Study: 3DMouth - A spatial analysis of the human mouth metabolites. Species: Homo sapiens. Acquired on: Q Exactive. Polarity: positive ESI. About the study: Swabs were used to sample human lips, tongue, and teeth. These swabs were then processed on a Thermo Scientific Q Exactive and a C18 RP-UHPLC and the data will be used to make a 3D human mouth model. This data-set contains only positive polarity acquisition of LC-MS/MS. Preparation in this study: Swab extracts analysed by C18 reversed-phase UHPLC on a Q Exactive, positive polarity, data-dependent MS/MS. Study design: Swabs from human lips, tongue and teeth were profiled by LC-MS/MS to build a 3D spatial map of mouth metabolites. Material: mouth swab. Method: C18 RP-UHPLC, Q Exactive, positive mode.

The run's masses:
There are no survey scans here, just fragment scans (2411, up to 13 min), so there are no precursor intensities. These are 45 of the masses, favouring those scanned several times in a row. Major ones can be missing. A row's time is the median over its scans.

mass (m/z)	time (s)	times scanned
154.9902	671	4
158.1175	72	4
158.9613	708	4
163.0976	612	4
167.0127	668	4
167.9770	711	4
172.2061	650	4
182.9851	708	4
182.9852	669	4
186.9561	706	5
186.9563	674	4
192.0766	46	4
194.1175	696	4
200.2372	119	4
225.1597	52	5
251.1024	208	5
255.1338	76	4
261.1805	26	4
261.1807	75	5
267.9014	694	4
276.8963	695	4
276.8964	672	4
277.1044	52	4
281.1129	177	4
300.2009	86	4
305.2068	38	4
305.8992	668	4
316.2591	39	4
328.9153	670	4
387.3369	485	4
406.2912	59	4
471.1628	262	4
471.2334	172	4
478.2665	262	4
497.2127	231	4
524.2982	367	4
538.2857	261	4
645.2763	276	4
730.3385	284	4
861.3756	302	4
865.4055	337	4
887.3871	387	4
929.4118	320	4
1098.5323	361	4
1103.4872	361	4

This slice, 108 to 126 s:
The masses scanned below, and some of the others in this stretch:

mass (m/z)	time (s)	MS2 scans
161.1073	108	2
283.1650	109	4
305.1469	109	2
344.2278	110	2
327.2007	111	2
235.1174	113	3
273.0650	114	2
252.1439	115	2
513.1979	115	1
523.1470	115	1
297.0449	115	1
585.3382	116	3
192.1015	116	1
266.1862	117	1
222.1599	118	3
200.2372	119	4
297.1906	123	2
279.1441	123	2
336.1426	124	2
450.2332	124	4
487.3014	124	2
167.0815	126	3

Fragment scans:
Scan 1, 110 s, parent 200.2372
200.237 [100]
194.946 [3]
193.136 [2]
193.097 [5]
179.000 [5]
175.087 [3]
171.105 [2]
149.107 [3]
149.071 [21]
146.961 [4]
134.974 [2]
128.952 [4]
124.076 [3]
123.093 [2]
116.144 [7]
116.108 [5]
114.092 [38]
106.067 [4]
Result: Tentative composition C13H30N+.

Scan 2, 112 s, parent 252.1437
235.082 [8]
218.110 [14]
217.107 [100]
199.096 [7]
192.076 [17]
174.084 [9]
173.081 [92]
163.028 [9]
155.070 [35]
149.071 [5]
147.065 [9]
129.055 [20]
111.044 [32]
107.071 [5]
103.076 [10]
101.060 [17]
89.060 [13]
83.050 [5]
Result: [M+NH4]+ of C10H18O6; a weak lead is 6-[2-(2-hydroxyethoxy)ethoxy]-6-oxohexanoic acid, O=C(O)CCCCC(=O)OCCOCCO or something close to it. Estimated probability 0.52.
Candidates for C10H18O6 [M+NH4]+, with the chance of each: 41% 6-[2-(2-hydroxyethoxy)ethoxy]-6-oxohexanoic acid, O=C(O)CCCCC(=O)OCCOCCO; 22% bis(2-hydroxyethyl) hexanedioate, O=C(CCCCC(=O)OCCO)OCCO; 4% bis(2-hydroxyethyl) 3-methylpentanedioate, CC(CC(=O)OCCO)CC(=O)OCCO; 33% other
Assigned peaks: 83.050 = C5H7O+; 89.060 = C4H9O2+; 101.060 = C5H9O2+; 103.076 = C5H11O2+; 107.071 = C4H11O3+; 111.044 = C6H7O2+; 129.055 = C6H9O3+; 147.065 = C6H11O4+; 173.081 = C8H13O4+; 199.096 = C10H15O4+; 217.107 = C10H17O5+

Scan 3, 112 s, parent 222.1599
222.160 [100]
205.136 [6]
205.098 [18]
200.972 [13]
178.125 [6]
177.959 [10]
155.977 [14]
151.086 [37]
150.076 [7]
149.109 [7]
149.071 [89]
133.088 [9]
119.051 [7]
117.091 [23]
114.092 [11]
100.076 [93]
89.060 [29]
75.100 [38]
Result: Likely formula C12H19N3O ([M+H]+, ion C12H20N3O+). Estimated probability 0.84. Class: Benzene and substituted derivatives.
Candidates for C12H19N3O [M+H]+, with the chance of each: 5% 3-(5-amino-2-methylphenyl)-1,1-diethylurea, CCN(CC)C(=O)Nc1cc(N)ccc1C; 5% 3-(3-amino-4-methylphenyl)-1,1-diethylurea, CCN(CC)C(=O)Nc1ccc(C)c(N)c1; 4% 3-(3-amino-2-methylphenyl)-1,1-diethylurea, CCN(CC)C(=O)Nc1cccc(N)c1C; 86% other
Assigned peaks: 100.076 = C5H10NO+; 114.092 = C6H12NO+; 119.051 = C8H7O+; 149.071 = C8H9N2O+; 149.109 = C9H13N2+; 151.086 = C8H11N2O+; 178.125 = C11H16NO+; 205.136 = C12H17N2O+; 222.160 = C12H20N3O+ precursor

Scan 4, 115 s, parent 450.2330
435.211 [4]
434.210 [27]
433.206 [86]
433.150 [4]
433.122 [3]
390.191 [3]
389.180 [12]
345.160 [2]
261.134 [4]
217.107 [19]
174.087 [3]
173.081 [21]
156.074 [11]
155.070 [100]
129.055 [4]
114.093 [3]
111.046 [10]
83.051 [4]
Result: Likely 1,4,7,14,17,20-hexaoxacyclohexacosane-8,13,21,26-tetrone, O=C1CCCCC(=O)OCCOCCOC(=O)CCCCC(=O)OCCOCCO1 (C20H32O10, [M+NH4]+). Estimated probability 0.74. Class: Carboxylic acids and derivatives.
Candidates for C20H32O10 [M+NH4]+, with the chance of each: 74% 1,4,7,14,17,20-hexaoxacyclohexacosane-8,13,21,26-tetrone, O=C1CCCCC(=O)OCCOCCOC(=O)CCCCC(=O)OCCOCCO1; 26% other
Assigned peaks: 83.051 = C5H7O+; 111.046 = C6H7O2+; 173.081 = C8H13O4+; 217.107 = C10H17O5+; 389.180 = C18H29O9+; 433.206 = C20H33O10+

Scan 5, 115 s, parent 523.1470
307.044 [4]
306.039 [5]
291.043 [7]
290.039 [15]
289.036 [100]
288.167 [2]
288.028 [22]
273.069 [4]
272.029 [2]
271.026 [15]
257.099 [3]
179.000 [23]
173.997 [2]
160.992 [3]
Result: Ranked ion formulas (unconfirmed): C23H28N2O10P+, score 0.08.

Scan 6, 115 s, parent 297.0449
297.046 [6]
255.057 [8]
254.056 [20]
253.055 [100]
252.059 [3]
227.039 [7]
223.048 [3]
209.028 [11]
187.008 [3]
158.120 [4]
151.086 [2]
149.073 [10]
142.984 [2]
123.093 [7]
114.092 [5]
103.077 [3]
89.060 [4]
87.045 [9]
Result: Mass differences fit CO2 to 253.055. Fragments with one fitting formula: 87.045 C4H7O2+. Ranked ion formulas (unconfirmed): C12H14N2O3PS+, score 0.12.

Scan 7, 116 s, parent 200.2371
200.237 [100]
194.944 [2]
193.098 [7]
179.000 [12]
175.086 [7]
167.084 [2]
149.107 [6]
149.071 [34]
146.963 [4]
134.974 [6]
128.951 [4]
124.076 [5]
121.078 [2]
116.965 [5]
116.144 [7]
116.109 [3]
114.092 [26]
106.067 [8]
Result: Tentative composition C13H30N+.

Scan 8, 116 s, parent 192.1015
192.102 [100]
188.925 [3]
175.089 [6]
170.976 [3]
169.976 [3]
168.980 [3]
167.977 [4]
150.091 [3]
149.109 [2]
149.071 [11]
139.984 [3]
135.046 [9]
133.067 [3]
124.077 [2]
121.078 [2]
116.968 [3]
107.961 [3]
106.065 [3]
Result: Composition C11H14NO2+; not identified further.

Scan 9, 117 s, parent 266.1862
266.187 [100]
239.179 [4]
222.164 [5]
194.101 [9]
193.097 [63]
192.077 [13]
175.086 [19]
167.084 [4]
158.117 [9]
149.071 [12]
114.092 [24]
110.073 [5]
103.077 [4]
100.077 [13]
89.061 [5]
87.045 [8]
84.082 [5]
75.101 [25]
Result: Composition C14H24N3O2+; not identified further. A better scan would help confirm this. Estimated probability 0.97.
Assigned peaks: 84.082 = C5H10N+; 87.045 = C4H7O2+; 100.077 = C5H10NO+; 103.077 = C5H11O2+; 114.092 = C6H12NO+; 149.071 = C8H9N2O+; 158.117 = C8H16NO2+; 167.084 = C8H11N2O2+; 193.097 = C10H13N2O2+; 239.179 = C13H23N2O2+; 266.187 = C14H24N3O2+ precursor

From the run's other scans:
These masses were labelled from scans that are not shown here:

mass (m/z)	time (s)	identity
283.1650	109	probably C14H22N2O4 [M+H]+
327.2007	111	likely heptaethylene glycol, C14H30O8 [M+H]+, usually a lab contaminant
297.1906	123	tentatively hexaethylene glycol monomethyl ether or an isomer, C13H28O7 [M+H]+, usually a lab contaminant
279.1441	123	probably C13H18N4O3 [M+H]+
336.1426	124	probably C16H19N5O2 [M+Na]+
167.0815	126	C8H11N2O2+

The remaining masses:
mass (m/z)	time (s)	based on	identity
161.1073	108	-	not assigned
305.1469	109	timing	probably [M+Na]+ of the molecule that gives 283.1650 (C14H22N2O4)
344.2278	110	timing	probably [M+NH4]+ of the molecule that gives 327.2007 (likely heptaethylene glycol), usually a lab contaminant
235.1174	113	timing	probably [M+H]+ of the molecule that gives 252.1439 (C10H18O6), usually a lab contaminant
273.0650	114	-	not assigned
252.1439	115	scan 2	tentatively 6-[2-(2-hydroxyethoxy)ethoxy]-6-oxohexanoic acid or an isomer, C10H18O6 [M+NH4]+, usually a lab contaminant
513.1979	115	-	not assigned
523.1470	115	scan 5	not assigned
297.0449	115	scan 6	not assigned
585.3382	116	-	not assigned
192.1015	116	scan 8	probably C11H14NO2+
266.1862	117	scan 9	probably C14H24N3O2+
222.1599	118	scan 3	probably C12H19N3O [M+H]+
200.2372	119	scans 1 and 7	tentatively C13H30N+
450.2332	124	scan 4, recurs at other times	likely 1,4,7,14,17,20-hexaoxacyclohexacosane-8,13,21,26-tetrone, C20H32O10 [M+NH4]+, usually a lab contaminant (perhaps background, or a peak's tail)
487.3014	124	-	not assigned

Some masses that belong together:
- At 109 s, 2 masses probably come from one molecule, C14H22N2O4: 283.1650 [M+H]+ and 305.1469 [M+Na]+.
- At 111 s, 2 masses probably come from one molecule, likely heptaethylene glycol (C14H30O8), usually a lab contaminant: 327.2007 [M+H]+ and 344.2278 [M+NH4]+.
- At 115 s, 2 masses probably come from one molecule, tentatively 6-[2-(2-hydroxyethoxy)ethoxy]-6-oxohexanoic acid or an isomer (C10H18O6), usually a lab contaminant: 252.1439 [M+NH4]+ and 235.1174 [M+H]+.